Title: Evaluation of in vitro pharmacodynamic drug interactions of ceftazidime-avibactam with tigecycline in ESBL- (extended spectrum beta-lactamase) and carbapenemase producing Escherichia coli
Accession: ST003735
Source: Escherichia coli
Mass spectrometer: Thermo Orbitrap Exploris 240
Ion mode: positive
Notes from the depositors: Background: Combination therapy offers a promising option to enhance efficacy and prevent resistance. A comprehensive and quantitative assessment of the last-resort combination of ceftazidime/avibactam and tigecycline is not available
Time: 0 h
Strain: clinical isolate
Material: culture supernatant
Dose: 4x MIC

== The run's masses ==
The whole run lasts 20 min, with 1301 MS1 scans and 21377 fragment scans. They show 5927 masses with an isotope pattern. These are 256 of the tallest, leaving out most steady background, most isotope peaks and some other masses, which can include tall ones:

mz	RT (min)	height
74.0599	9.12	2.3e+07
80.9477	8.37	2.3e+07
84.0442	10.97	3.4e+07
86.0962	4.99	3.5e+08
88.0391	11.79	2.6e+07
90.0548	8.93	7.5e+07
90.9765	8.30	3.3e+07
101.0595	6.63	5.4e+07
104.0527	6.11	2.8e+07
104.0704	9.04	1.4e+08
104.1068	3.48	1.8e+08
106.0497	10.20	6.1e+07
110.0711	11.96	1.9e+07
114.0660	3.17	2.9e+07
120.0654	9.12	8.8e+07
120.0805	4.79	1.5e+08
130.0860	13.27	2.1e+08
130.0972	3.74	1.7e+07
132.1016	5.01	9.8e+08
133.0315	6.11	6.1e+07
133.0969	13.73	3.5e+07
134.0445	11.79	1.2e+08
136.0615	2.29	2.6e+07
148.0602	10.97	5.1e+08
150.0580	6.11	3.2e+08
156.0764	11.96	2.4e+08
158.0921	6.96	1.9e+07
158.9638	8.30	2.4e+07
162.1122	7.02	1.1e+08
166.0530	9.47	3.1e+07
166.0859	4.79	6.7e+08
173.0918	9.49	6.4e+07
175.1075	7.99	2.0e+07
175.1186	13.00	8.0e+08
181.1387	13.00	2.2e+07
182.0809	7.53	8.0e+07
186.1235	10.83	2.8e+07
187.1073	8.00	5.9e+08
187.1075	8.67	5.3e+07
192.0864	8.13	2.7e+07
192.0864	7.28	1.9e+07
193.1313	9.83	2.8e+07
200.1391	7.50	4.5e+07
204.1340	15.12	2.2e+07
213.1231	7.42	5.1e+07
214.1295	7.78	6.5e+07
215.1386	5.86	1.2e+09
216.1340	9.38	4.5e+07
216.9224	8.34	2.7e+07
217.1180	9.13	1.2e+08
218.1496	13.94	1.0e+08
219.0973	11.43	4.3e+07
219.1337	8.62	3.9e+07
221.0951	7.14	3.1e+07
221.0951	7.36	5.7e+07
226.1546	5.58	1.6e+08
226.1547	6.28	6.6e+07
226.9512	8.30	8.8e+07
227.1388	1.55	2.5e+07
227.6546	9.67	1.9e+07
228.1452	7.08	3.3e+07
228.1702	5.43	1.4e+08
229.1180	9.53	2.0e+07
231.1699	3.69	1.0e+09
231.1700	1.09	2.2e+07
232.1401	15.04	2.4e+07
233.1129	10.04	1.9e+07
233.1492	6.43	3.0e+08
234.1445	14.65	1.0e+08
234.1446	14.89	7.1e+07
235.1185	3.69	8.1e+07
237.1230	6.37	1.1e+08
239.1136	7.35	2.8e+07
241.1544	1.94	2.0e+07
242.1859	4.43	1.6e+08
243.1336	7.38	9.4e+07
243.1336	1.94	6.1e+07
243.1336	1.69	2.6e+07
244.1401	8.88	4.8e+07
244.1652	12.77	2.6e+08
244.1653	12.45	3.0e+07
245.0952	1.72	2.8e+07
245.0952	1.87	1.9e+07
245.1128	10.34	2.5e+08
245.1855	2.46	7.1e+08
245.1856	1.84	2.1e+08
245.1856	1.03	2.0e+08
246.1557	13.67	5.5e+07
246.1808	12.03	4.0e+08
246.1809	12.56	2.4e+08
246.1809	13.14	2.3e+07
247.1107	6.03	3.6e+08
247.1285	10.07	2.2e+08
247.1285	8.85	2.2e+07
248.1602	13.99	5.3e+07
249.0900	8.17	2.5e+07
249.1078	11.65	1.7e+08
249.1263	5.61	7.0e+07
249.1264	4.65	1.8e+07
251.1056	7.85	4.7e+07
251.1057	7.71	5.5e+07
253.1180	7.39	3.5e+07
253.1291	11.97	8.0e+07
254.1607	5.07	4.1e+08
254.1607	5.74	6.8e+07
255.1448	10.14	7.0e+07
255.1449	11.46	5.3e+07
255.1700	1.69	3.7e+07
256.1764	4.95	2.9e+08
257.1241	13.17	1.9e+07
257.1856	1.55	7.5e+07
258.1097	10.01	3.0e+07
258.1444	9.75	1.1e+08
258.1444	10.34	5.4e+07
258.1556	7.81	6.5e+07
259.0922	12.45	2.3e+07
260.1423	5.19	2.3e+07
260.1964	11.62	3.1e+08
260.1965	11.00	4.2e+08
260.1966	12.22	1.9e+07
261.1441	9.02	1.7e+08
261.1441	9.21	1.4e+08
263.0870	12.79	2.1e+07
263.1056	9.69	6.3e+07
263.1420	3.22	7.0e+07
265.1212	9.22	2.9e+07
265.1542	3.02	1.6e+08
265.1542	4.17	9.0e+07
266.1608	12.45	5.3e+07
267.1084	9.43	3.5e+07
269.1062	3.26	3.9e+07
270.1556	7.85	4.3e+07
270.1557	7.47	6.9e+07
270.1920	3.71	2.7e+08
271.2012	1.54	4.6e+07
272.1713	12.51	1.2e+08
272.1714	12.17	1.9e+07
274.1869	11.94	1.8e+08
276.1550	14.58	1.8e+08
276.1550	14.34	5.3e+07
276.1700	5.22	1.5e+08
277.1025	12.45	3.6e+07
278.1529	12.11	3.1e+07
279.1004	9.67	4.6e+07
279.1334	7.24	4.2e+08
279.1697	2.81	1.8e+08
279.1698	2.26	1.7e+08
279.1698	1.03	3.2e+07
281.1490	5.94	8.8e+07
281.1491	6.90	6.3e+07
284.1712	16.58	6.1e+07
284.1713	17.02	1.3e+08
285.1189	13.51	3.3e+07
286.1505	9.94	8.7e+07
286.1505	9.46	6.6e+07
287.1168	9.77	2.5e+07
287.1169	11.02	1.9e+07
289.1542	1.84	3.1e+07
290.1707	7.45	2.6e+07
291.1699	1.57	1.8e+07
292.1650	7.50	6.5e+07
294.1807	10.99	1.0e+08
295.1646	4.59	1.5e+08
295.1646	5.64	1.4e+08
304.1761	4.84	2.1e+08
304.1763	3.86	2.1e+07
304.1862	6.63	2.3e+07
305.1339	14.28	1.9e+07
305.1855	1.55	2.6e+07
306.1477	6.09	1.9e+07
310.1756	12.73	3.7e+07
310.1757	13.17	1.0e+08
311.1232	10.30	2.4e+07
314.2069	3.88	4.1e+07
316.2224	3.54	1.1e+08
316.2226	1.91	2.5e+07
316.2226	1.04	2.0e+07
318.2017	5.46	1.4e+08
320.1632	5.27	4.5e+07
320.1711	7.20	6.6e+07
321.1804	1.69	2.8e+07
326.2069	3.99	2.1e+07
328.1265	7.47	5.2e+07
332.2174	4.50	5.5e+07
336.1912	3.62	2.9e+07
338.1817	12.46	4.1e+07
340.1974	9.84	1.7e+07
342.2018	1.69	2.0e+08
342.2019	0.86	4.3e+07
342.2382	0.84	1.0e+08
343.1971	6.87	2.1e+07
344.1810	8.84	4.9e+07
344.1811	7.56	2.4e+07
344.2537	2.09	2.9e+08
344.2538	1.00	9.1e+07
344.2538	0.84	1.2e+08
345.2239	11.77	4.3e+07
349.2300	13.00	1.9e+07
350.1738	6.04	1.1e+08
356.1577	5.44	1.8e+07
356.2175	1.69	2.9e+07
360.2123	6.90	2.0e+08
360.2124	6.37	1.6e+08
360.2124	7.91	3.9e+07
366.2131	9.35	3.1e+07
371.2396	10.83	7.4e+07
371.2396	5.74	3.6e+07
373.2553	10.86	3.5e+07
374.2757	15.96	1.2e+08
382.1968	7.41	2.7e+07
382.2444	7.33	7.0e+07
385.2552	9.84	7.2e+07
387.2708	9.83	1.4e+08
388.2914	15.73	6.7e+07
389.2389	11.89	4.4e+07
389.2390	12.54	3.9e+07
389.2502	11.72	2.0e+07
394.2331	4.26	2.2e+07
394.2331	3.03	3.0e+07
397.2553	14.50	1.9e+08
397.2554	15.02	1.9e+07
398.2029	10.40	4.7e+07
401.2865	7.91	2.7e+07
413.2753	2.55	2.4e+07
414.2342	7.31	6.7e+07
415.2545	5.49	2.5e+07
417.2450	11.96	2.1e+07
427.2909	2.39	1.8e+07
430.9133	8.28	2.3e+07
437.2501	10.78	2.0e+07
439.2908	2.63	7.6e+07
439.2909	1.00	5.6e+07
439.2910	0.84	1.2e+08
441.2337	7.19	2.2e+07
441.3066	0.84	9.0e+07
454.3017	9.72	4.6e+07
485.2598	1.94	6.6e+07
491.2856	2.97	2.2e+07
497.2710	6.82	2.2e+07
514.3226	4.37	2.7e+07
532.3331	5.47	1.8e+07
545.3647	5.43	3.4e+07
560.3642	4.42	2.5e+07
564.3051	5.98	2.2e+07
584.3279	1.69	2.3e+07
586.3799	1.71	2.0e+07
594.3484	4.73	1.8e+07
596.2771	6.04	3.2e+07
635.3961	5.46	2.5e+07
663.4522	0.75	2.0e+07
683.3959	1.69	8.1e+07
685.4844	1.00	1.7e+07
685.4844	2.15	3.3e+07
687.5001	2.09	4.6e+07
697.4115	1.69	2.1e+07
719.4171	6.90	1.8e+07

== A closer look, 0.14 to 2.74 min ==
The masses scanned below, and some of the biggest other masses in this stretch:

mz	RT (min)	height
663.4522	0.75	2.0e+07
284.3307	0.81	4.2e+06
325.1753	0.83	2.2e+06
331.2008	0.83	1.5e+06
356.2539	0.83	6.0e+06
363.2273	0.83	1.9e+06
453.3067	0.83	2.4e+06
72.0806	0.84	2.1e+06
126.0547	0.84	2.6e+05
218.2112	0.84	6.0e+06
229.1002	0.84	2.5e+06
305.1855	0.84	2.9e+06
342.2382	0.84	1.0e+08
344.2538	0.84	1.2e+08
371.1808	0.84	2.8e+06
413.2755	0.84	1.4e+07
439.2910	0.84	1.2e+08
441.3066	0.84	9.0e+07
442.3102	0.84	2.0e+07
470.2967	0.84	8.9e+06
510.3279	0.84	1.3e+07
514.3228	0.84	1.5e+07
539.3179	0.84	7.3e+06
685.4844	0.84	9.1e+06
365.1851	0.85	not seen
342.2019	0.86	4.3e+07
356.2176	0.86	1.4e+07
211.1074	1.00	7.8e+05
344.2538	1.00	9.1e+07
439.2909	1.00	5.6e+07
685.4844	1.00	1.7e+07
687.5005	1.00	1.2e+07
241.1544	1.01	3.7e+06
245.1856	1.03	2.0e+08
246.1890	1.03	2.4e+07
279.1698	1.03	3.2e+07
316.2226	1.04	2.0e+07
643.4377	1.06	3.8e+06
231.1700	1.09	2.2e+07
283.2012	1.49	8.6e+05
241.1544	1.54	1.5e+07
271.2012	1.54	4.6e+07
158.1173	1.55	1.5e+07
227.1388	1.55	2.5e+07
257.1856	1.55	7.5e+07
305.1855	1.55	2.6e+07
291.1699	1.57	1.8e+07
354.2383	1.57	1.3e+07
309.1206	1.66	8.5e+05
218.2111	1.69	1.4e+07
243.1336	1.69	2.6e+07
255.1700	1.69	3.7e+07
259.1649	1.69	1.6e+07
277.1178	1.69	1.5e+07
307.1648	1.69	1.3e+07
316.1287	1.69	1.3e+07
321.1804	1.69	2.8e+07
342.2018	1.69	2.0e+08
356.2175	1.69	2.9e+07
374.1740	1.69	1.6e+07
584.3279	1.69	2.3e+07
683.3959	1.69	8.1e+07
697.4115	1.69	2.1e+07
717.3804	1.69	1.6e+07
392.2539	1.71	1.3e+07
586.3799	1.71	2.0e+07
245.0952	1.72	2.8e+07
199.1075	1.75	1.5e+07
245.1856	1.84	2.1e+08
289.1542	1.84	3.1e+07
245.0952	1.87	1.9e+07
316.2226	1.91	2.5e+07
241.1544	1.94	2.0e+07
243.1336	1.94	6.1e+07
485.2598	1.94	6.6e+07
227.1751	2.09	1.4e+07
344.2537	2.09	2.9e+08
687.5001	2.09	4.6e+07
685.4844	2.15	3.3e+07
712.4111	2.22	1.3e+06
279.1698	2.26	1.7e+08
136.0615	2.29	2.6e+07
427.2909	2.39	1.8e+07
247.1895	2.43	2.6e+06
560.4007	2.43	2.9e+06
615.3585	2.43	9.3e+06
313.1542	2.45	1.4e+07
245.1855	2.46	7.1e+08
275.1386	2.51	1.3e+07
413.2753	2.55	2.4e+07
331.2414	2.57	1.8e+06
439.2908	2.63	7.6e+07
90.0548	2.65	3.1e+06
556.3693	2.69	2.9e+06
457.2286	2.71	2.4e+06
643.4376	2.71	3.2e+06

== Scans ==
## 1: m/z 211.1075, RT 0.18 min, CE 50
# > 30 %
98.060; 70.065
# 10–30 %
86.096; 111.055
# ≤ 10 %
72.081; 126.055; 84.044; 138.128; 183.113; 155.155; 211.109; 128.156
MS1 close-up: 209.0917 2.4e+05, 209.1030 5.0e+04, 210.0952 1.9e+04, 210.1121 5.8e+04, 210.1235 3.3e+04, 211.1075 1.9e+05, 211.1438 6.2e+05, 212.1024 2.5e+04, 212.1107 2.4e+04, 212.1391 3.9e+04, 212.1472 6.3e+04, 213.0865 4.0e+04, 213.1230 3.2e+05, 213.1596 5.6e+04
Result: Composition C10H15N2O3+; not identified further.
Peak formulas, by exact mass:
70.065: C4H8N+
72.081: C4H10N+
84.044: C4H6NO+
86.096: C5H12N+
98.060: C5H8NO+
111.055: C5H7N2O+
126.055: C6H8NO2+ loss of C4H7NO
183.113: C9H15N2O2+ loss of CO
211.109: precursor
Possible structures for C10H14N2O3 [M+H]+ (probability):
Cyclic-Pro-hyp, O=C1C2CC(O)CN2C(=O)C2CCCN12, p=0.10
something else, p=0.90

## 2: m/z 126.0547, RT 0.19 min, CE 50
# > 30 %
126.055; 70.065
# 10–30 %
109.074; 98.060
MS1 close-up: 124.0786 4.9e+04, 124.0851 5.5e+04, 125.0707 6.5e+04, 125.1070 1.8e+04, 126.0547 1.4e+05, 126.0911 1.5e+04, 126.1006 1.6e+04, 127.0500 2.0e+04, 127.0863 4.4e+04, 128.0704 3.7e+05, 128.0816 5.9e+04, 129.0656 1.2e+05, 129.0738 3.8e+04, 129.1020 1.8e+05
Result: Composition C6H8NO2+; not identified further.
Peak formulas, by exact mass:
70.065: C4H8N+ loss of C2O2
98.060: C5H8NO+ loss of CO
126.055: precursor

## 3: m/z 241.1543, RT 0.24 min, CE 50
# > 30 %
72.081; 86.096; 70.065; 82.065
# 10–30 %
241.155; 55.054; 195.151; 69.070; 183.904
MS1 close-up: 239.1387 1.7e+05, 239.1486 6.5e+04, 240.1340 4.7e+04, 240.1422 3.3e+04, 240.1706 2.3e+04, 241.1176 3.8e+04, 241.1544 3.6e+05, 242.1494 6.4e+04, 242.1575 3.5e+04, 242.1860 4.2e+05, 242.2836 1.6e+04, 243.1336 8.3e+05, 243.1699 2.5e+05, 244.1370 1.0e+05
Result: Composition C12H21N2O3+; not identified further. Class: Carboxylic acids and derivatives.
Peak formulas, by exact mass:
55.054: C4H7+
69.070: C5H9+
70.065: C4H8N+
72.081: C4H10N+
82.065: C5H8N+
86.096: C5H12N+
241.155: precursor

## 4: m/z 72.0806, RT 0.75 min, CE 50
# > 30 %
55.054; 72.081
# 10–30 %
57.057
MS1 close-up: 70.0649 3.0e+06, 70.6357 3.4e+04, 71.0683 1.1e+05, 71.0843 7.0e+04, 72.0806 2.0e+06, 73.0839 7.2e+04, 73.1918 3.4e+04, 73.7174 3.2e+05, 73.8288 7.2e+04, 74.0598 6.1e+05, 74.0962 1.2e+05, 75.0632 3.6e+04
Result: Composition C4H10N+; not identified further. Possibly formed in the source.
Peak formulas, by exact mass:
55.054: C4H7+ loss of NH3
72.081: precursor

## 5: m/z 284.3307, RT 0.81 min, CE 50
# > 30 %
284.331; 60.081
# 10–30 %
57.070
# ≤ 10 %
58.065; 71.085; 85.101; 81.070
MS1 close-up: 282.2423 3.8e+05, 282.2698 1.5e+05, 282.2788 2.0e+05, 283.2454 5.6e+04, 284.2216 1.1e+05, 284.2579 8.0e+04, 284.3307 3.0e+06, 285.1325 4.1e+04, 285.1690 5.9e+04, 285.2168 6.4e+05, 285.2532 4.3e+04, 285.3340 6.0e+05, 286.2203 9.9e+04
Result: C19H42N+; most likely C19H42N as [M]+. No structure assigned. Class: Organonitrogen compounds.
Peak formulas, by exact mass:
57.070: C4H9+
58.065: C3H8N+
60.081: C3H10N+
71.085: C5H11+
284.331: precursor
Possible structures for C19H42N [M]+ (probability):
cetrimonium, CCCCCCCCCCCCCCCC[N+](C)(C)C, p=0.18
something else, p=0.82

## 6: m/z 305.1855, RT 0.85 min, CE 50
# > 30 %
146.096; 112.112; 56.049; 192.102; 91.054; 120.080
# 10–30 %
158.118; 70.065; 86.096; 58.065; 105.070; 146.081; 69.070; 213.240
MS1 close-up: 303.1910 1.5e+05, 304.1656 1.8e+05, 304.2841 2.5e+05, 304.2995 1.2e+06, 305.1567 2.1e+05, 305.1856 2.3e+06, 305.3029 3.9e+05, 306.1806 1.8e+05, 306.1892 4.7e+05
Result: Best ion formula, uncertain: C17H25N2O3+. Class: Carboxylic acids and derivatives.
Peak formulas, by exact mass:
56.049: C3H6N+
58.065: C3H8N+
69.070: C5H9+
70.065: C4H8N+
86.096: C5H12N+
91.054: C7H7+
105.070: C8H9+
112.112: C7H14N+
120.080: C8H10N+
146.081: C6H12NO3+
146.096: C10H12N+
158.118: C8H16NO2+
192.102: C11H14NO2+
Possible structures (probability):
Ethylaminobenzylmethylcarbonyl group, CCCCC(C(=O)O)N1CCNC(Cc2ccccc2)C1=O as [M+H]+, p=0.22
CC(C)CC(NCCNC(Cc1ccccc1)C(=O)O)C(=O)O as [M+H-H2O]+ (in silico), p=0.04
something else, p=0.74

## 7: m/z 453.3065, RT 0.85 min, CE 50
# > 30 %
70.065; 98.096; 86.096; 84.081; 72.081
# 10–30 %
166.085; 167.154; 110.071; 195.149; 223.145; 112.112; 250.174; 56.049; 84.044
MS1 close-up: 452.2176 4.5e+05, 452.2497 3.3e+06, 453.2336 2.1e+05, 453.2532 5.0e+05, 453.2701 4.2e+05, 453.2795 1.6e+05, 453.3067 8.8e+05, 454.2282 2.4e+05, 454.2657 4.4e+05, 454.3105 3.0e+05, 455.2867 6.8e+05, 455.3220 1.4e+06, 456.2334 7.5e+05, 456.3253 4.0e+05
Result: Formula candidates: C23H41N4O5+, score 0.62. The first would be C23H40N4O5 as [M+H]+. Under C23H41N4O5+: peaks explained: 223.145 C12H19N2O2+, 195.149 C11H19N2O+, 167.154 C10H19N2+, 112.112 C7H14N+, 110.071 C5H8N3+, 98.096 C6H12N+, 86.096 C5H12N+, 84.081 C5H10N+, 84.044 C4H6NO+, 72.081 C4H10N+, 70.065 C4H8N+, 56.049 C3H6N+. The spectrum may be mixed.

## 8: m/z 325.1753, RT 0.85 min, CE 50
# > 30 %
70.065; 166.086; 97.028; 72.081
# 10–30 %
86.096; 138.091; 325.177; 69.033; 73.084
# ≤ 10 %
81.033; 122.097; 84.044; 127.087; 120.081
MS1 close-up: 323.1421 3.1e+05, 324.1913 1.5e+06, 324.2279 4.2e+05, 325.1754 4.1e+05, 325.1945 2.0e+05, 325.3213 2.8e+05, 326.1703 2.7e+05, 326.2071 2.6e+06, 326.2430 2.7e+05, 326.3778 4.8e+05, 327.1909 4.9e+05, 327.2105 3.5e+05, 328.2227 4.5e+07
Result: C16H25N2O5+; most likely C16H24N2O5 as [M+H]+. No structure assigned. The spectrum may be mixed.
Peak formulas, by exact mass:
69.033: C4H5O+
70.065: C4H8N+
72.081: C4H10N+
81.033: C5H5O+
84.044: C4H6NO+
86.096: C5H12N+
97.028: C5H5O2+
120.081: C8H10N+
122.097: C8H12N+
127.087: C6H11N2O+
138.091: C8H12NO+
166.086: C9H12NO2+
325.177: precursor

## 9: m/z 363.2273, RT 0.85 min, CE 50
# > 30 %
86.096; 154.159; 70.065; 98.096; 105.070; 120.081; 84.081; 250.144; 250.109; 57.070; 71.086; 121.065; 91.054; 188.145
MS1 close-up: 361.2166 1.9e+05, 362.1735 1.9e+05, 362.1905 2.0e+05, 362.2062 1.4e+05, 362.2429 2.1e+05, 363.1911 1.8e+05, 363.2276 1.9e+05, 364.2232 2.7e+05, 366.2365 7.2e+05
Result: Best ion formula, uncertain: C20H31N2O4+.
Peak formulas, by exact mass:
57.070: C4H9+
70.065: C4H8N+
71.086: C5H11+
84.081: C5H10N+
86.096: C5H12N+
91.054: C7H7+
98.096: C6H12N+
105.070: C8H9+
120.081: C8H10N+
121.065: C8H9O+
154.159: C10H20N+
250.144: C14H20NO3+

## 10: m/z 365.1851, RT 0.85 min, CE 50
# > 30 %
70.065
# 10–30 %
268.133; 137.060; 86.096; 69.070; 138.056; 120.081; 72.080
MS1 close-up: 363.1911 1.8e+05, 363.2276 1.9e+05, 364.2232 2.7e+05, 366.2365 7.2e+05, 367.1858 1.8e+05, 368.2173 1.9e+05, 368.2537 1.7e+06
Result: Best ion formula, uncertain: C22H25N2O3+.
Peak formulas, by exact mass:
69.070: C5H9+
70.065: C4H8N+
72.080: C4H10N+
86.096: C5H12N+
120.081: C8H10N+
137.060: C8H9O2+
268.133: C17H18NO2+ loss of C5H7NO

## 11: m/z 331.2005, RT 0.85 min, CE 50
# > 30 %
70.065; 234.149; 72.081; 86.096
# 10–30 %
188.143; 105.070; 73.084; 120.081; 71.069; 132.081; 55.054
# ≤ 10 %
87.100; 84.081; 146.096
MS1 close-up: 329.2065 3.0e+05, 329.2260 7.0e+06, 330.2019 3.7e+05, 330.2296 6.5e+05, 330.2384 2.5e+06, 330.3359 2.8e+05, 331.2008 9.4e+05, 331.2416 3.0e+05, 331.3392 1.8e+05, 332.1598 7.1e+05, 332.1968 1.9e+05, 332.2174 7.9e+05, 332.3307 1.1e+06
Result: Composition C19H27N2O3+; not identified further. Class: Carboxylic acids and derivatives. A better scan would help confirm this.
Peak formulas, by exact mass:
55.054: C4H7+
70.065: C4H8N+
72.081: C4H10N+
84.081: C5H10N+
86.096: C5H12N+
105.070: C8H9+
120.081: C8H10N+
132.081: C9H10N+
146.096: C10H12N+
188.143: C13H18N+
234.149: C14H20NO2+ loss of C5H7NO

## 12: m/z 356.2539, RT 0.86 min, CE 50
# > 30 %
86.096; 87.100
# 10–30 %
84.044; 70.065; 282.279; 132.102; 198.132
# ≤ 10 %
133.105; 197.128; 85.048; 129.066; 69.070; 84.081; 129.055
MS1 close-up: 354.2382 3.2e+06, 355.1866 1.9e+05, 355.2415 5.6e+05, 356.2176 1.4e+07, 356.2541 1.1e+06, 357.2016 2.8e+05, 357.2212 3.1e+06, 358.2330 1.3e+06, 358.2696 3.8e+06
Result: Best ion formula, uncertain: C18H34N3O4+. The spectrum may be mixed.
Peak formulas, by exact mass:
69.070: C5H9+
70.065: C4H8N+
84.044: C4H6NO+
84.081: C5H10N+
86.096: C5H12N+
129.055: C6H9O3+
129.066: C5H9N2O2+
132.102: C6H14NO2+
197.128: C10H17N2O2+

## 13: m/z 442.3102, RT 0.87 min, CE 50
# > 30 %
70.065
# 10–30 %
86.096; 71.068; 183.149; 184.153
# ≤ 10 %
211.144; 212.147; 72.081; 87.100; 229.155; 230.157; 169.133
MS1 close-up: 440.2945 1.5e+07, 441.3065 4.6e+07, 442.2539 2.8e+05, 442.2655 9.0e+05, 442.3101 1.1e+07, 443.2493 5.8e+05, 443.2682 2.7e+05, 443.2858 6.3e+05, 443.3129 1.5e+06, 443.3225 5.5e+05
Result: C22H41N4O5+; most likely C22H40N4O5 as [M+H]+. No structure assigned. The selected precursor is its M+1 isotope peak.

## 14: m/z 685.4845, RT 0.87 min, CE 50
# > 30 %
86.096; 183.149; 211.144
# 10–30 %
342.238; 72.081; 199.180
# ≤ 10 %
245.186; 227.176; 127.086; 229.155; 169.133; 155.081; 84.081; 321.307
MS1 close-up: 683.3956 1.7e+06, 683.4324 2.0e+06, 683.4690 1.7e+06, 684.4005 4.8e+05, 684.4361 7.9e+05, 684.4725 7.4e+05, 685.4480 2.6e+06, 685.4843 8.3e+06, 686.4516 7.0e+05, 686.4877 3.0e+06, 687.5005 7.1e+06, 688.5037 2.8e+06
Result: Ion C34H65N6O8+; neutral C34H64N6O8, RDBE 6; structure open.
Peak formulas, by exact mass:
72.081: C4H10N+
86.096: C5H12N+
127.086: C6H11N2O+
169.133: C9H17N2O+
183.149: C10H19N2O+
199.180: C11H23N2O+
211.144: C11H19N2O2+
227.176: C12H23N2O2+
229.155: C11H21N2O3+
245.186: C12H25N2O3+
342.238: C17H32N3O4+

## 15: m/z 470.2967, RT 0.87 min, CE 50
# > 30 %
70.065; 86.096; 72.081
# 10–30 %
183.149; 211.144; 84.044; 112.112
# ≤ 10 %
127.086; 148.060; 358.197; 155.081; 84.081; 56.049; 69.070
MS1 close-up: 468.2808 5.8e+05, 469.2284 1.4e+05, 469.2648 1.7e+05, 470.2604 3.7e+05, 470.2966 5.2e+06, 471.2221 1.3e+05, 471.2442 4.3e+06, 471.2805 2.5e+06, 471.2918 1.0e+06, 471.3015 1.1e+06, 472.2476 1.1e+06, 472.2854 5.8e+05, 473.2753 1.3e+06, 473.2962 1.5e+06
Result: Best ion formula, uncertain: C22H40N5O6+.
Peak formulas, by exact mass:
56.049: C3H6N+
69.070: C5H9+
70.065: C4H8N+
72.081: C4H10N+
84.044: C4H6NO+
84.081: C5H10N+
86.096: C5H12N+
112.112: C7H14N+
127.086: C6H11N2O+
148.060: C5H10NO4+
155.081: C7H11N2O2+
183.149: C10H19N2O+
211.144: C11H19N2O2+
358.197: C16H28N3O6+

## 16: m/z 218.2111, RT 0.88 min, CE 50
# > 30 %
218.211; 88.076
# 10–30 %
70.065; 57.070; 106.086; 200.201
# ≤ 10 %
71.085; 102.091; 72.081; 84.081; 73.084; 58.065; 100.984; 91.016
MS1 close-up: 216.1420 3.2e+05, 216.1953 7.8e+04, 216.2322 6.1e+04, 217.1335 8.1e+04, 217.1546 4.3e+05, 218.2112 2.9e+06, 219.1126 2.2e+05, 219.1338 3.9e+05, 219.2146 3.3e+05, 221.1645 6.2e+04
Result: Tentatively 2-[2-hydroxyethyl(octyl)amino]ethanol, CCCCCCCCN(CCO)CCO (C12H27NO2, [M+H]+). Class: Organonitrogen compounds.
Peak formulas, by exact mass:
57.070: C4H9+
58.065: C3H8N+
70.065: C4H8N+
71.085: C5H11+
72.081: C4H10N+
84.081: C5H10N+
88.076: C4H10NO+
102.091: C5H12NO+
106.086: C4H12NO2+
200.201: C12H26NO+ loss of H2O
218.211: precursor
Possible structures (probability):
2-[2-hydroxyethyl(octyl)amino]ethanol, CCCCCCCCN(CCO)CCO as [M+H]+, p=0.59
Dodecanoic acid, CCCCCCCCCCCC(=O)O as [M+NH4]+, p=0.07
something else, p=0.34

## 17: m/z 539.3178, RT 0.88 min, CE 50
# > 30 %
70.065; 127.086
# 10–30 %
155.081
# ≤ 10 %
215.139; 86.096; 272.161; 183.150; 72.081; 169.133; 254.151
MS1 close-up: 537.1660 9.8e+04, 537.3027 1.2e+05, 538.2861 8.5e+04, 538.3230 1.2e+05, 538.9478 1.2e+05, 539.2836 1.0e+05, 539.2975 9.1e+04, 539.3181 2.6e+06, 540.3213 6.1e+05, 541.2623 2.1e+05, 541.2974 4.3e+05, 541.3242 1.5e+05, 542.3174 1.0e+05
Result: Tentatively CCC(C)C(NC(=O)C1CCCN1C(=O)CN)C(=O)NCC(=O)N1CCCC1C(=O)NC(C(=O)O)C(C)C or a related isomer (C25H42N6O7, [M+H]+). Class: Polypeptides.
Peak formulas, by exact mass:
70.065: C4H8N+
86.096: C5H12N+
127.086: C6H11N2O+
155.081: C7H11N2O2+
183.150: C10H19N2O+
215.139: C10H19N2O3+
272.161: C12H22N3O4+
Possible structures for C25H42N6O7 [M+H]+ (probability):
CCC(C)C(NC(=O)C1CCCN1C(=O)CN)C(=O)NCC(=O)N1CCCC1C(=O)NC(C(=O)O)C(C)C, p=0.18
CC(C)CC(NC(=O)C1CCCN1C(=O)CN)C(=O)NCC(=O)N1CCCC1C(=O)NC(C(=O)O)C(C)C (in silico), p=0.05
something else, p=0.77

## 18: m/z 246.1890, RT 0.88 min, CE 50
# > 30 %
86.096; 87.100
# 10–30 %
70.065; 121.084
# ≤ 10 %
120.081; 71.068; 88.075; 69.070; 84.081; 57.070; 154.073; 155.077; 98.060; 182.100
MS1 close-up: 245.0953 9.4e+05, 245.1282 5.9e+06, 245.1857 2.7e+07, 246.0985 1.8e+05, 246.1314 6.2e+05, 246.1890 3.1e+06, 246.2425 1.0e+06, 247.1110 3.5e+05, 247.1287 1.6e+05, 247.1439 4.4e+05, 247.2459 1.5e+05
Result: Composition C12H25N2O3+; not identified further. The selected precursor is its M+1 isotope peak.

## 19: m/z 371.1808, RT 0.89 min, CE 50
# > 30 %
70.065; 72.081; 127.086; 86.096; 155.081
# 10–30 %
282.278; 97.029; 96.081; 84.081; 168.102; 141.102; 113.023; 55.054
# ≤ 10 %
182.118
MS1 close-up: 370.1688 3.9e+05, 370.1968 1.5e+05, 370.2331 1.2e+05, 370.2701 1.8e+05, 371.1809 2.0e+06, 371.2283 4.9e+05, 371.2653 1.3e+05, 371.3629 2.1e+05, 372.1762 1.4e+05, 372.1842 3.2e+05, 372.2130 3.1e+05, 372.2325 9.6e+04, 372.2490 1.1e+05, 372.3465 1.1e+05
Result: Best ion formula, uncertain: C17H27N2O7+.
Peak formulas, by exact mass:
55.054: C4H7+
70.065: C4H8N+
72.081: C4H10N+
84.081: C5H10N+
86.096: C5H12N+
96.081: C6H10N+
97.029: C5H5O2+
113.023: C5H5O3+
127.086: C6H11N2O+
141.102: C7H13N2O+
155.081: C7H11N2O2+
168.102: C9H14NO2+
182.118: C10H16NO2+

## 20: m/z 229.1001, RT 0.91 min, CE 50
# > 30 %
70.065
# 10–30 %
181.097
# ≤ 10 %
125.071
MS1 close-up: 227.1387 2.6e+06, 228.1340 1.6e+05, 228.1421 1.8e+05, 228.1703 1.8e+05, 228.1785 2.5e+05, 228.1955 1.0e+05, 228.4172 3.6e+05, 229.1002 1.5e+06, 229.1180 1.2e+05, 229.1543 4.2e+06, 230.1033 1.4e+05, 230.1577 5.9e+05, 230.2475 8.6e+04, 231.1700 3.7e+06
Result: C10H17N2O2S+; most likely C10H16N2O2S as [M+H]+. No structure assigned. Class: Carboxylic acids and derivatives.
Peak formulas, by exact mass:
70.065: C4H8N+
125.071: C6H9N2O+
181.097: C9H13N2O2+ loss of CH4S
Possible structures for C10H16N2O2S [M+H]+ (probability):
cyclo(methionylpropyl), CSCCC1NC(=O)C2CCCN2C1=O, p=0.49
something else, p=0.51

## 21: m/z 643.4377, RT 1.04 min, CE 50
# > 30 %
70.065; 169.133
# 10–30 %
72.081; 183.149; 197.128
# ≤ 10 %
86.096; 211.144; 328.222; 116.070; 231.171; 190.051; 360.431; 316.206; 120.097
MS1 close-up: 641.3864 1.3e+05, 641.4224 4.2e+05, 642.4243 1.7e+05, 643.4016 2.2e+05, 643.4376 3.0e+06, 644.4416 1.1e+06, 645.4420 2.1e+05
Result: Best ion formula, uncertain: C31H59N6O8+.
Peak formulas, by exact mass:
70.065: C4H8N+
72.081: C4H10N+
86.096: C5H12N+
116.070: C5H10NO2+
169.133: C9H17N2O+
183.149: C10H19N2O+
197.128: C10H17N2O2+
211.144: C11H19N2O2+
328.222: C16H30N3O4+

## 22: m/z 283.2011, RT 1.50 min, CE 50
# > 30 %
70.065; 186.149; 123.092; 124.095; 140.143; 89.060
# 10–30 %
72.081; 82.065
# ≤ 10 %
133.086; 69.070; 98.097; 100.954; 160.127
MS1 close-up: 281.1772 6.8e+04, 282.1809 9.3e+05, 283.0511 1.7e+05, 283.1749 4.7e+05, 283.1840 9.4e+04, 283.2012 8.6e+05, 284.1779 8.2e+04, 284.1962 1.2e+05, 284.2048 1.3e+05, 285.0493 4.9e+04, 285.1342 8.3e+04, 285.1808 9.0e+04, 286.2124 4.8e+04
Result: C15H27N2O3+; most likely C15H26N2O3 as [M+H]+. No structure assigned. Class: Carboxylic acids and derivatives.
Peak formulas, by exact mass:
69.070: C5H9+
70.065: C4H8N+
72.081: C4H10N+
82.065: C5H8N+
98.097: C6H12N+
123.092: C7H11N2+
140.143: C9H18N+
186.149: C10H20NO2+ loss of C5H7NO

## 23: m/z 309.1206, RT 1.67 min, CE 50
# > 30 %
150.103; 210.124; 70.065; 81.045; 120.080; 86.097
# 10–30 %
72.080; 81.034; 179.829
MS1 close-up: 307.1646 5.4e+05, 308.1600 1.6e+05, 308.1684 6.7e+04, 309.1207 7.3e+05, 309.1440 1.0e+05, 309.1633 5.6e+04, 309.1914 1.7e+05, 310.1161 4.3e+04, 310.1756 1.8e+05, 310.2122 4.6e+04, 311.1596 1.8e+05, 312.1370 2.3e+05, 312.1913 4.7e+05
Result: C13H22KN2O4+; most likely C13H22N2O4 as [M+K]+. No structure assigned. Class: Carboxylic acids and derivatives. Another ion of the same compound would help confirm this.
Peak formulas, by exact mass:
70.065: C4H8N+
72.080: C4H10N+
81.034: C5H5O+
81.045: C4H5N2+
86.097: C5H12N+
120.080: C8H10N+
150.103: C10H14O+•
210.124: C10H21KNO+ loss of C3HNO3

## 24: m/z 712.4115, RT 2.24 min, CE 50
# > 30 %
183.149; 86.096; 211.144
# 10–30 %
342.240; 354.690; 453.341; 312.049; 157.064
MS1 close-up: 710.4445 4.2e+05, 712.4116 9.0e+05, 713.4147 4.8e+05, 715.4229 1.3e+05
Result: Fragments with one fitting formula: 86.096 C5H12N+. Commonly read as 86.096 (leucine or isoleucine immonium), though other structures fit.

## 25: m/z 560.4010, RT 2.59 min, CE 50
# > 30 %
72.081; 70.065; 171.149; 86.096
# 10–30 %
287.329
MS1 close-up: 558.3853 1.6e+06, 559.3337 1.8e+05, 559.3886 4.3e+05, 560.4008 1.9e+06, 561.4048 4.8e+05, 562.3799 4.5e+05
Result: Fragments with one fitting formula: 171.149 C9H19N2O+, 86.096 C5H12N+, 72.081 C4H10N+, 70.065 C4H8N+. Commonly read as 86.096 (leucine or isoleucine immonium), 70.065 (proline immonium), though other structures fit. Formula candidates: C27H54N5O7+, score 0.12.

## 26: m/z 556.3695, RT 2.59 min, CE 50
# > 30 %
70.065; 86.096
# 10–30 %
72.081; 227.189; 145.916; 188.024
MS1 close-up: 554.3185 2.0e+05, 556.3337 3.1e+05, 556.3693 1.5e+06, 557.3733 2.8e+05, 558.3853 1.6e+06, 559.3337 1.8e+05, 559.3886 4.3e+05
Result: Best ion formula, uncertain: C27H50N5O7+.
Peak formulas, by exact mass:
70.065: C4H8N+
72.081: C4H10N+
86.096: C5H12N+

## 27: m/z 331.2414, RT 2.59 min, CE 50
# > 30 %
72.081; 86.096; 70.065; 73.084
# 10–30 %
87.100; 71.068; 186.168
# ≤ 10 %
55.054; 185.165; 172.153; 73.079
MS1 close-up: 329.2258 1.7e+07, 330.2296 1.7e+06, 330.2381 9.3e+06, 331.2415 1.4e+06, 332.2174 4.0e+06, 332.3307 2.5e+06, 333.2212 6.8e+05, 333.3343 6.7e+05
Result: Fragments with one fitting formula: 86.096 C5H12N+, 72.081 C4H10N+, 70.065 C4H8N+, 55.054 C4H7+. Commonly read as 86.096 (leucine or isoleucine immonium), 70.065 (proline immonium), though other structures fit.

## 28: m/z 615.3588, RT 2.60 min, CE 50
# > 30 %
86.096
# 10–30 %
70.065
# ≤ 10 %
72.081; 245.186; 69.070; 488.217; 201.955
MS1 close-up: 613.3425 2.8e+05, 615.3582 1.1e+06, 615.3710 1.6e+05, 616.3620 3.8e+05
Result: Formula candidates: C29H51N4O10+, score 0.76. The first would be C29H50N4O10 as [M+H]+. Under C29H51N4O10+: fragments: 245.186 C12H25N2O3+, 86.096 C5H12N+, 72.081 C4H10N+, 70.065 C4H8N+, 69.070 C5H9+.

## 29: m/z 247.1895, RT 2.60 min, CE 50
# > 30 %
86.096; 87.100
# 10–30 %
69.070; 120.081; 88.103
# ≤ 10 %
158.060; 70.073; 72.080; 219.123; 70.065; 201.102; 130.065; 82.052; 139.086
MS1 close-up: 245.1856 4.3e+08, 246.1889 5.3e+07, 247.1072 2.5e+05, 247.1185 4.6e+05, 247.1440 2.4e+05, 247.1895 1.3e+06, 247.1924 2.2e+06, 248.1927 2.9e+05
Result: Fragments with one fitting formula: 120.081 C8H10N+, 86.096 C5H12N+, 72.080 C4H10N+, 69.070 C5H9+. Commonly read as 86.096 (leucine or isoleucine immonium), though other structures fit. The spectrum may be mixed.

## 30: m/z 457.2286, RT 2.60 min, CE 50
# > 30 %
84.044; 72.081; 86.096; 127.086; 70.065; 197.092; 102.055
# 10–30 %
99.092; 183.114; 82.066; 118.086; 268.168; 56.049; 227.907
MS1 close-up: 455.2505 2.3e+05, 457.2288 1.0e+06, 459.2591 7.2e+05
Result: Fragments with one fitting formula: 127.086 C6H11N2O+, 118.086 C5H12NO2+, 102.055 C4H8NO2+, 99.092 C5H11N2+, 86.096 C5H12N+, 84.044 C4H6NO+, 72.081 C4H10N+, 70.065 C4H8N+, 56.049 C3H6N+. Commonly read as 86.096 (leucine or isoleucine immonium), 84.044 (glutamate or glutamine fragment), 70.065 (proline immonium), though other structures fit.

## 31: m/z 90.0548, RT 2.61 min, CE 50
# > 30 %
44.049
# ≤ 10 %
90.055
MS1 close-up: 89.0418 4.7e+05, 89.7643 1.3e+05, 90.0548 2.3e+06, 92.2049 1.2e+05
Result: C3H8NO2+; most likely C3H7NO2 as [M+H]+. No structure assigned.
Peak formulas, by exact mass:
44.049: C2H6N+ loss of CH2O2
90.055: precursor

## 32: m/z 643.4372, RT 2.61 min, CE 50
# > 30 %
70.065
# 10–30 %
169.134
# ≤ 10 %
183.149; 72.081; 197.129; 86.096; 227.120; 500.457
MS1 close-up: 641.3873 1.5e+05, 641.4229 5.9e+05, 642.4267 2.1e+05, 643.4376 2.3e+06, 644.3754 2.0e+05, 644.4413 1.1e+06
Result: Best ion formula, uncertain: C31H59N6O8+.
Peak formulas, by exact mass:
70.065: C4H8N+
72.081: C4H10N+
86.096: C5H12N+
169.134: C9H17N2O+
183.149: C10H19N2O+

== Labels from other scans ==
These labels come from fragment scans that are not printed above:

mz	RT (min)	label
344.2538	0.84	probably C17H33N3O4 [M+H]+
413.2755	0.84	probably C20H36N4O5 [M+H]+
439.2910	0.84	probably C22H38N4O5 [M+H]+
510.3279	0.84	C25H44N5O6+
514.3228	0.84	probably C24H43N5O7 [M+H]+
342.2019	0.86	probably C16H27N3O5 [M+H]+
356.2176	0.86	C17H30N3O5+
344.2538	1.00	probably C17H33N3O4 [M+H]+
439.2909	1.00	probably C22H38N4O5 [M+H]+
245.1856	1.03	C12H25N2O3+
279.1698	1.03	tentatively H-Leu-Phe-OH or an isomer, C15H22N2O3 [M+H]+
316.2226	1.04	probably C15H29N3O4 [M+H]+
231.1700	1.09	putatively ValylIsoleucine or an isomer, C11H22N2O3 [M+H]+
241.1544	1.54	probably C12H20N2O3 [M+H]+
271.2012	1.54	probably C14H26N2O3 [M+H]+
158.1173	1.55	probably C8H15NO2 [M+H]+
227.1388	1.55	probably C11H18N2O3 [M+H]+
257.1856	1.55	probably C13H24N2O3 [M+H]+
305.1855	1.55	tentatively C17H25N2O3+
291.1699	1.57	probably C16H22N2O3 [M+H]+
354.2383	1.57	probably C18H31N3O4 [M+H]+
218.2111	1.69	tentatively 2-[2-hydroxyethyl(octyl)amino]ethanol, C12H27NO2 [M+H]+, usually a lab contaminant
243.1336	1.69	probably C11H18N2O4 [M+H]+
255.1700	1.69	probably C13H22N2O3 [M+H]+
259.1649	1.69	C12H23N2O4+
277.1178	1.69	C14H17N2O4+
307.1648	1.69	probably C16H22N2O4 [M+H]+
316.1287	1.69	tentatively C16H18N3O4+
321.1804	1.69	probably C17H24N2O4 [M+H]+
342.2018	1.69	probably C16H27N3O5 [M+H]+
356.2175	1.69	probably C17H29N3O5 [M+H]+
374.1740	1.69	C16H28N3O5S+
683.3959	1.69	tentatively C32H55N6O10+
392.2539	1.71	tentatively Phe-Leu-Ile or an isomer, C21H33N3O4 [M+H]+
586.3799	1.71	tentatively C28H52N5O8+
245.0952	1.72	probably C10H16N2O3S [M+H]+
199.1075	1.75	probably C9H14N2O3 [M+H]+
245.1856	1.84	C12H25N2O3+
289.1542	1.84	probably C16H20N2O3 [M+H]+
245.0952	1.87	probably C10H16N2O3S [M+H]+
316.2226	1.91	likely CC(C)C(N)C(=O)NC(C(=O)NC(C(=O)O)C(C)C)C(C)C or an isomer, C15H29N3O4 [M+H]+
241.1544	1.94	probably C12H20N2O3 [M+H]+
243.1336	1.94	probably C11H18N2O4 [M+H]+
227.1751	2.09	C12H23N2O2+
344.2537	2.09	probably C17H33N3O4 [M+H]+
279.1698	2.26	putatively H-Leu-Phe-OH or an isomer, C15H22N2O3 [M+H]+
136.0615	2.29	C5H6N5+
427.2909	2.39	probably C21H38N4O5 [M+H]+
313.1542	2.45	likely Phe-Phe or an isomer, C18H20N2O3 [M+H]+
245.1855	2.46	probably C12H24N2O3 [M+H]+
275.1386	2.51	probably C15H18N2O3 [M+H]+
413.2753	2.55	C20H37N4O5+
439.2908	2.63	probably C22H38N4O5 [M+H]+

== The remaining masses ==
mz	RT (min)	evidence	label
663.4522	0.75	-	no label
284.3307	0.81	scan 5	probably C19H42N [M]+
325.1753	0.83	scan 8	probably C16H24N2O5 [M+H]+ (the spectrum may be mixed)
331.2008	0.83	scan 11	probably C19H27N2O3+
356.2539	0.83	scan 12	tentatively C18H34N3O4+ (the spectrum may be mixed)
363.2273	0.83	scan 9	tentatively C20H31N2O4+
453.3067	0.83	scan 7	no label
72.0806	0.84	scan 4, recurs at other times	C4H10N+ (perhaps background, or a peak's tail)
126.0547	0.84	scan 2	C6H8NO2+
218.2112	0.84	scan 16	tentatively 2-[2-hydroxyethyl(octyl)amino]ethanol, C12H27NO2 [M+H]+, usually a lab contaminant
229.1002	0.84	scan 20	probably C10H16N2O2S [M+H]+
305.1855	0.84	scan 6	tentatively C17H25N2O3+
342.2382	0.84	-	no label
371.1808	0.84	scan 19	tentatively C17H27N2O7+
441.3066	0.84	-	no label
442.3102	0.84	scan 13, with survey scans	probably an isotope peak of 441.3066
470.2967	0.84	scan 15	tentatively C22H40N5O6+
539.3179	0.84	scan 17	tentatively CCC(C)C(NC(=O)C1CCCN1C(=O)CN)C(=O)NCC(=O)N1CCCC1C(=O)NC(C(=O)O)C(C)C or an isomer, C25H42N6O7 [M+H]+
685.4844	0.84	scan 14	C34H65N6O8+
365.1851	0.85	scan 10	tentatively C22H25N2O3+ (not in the survey scan, so doubtful)
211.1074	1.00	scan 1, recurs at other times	C10H15N2O3+ (perhaps background, or a peak's tail)
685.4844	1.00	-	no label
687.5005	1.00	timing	probably [2M+H]+ of the molecule that gives 344.2538 (C17H33N3O4)
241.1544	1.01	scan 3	C12H21N2O3+
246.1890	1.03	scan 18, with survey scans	probably an isotope peak of 245.1856
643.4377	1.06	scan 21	tentatively C31H59N6O8+
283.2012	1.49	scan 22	probably C15H26N2O3 [M+H]+
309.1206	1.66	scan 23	probably C13H22N2O4 [M+K]+
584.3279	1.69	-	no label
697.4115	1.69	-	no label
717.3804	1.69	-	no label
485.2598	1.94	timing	probably [2M+H]+ of the molecule that gives 243.1336 (C11H18N2O4)
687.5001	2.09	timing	probably [2M+H]+ of the molecule that gives 344.2537 (C17H33N3O4)
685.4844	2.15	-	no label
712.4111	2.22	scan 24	no label
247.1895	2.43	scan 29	no label
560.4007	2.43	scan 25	no label
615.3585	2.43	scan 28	no label
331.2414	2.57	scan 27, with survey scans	probably an isotope peak of 330.2382
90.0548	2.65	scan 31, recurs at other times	probably C3H7NO2 [M+H]+ (perhaps background, or a peak's tail)
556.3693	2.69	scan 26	tentatively C27H50N5O7+
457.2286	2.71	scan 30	no label
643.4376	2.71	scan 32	tentatively C31H59N6O8+

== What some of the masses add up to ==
- At 1.00 min, 2 masses probably come from one molecule, C17H33N3O4: 344.2538 [M+H]+ and 687.5005 [2M+H]+.
- At 1.94 min, 2 masses probably come from one molecule, C11H18N2O4: 243.1336 [M+H]+ and 485.2598 [2M+H]+.
- At 2.09 min, 2 masses probably come from one molecule, C17H33N3O4: 344.2537 [M+H]+ and 687.5001 [2M+H]+.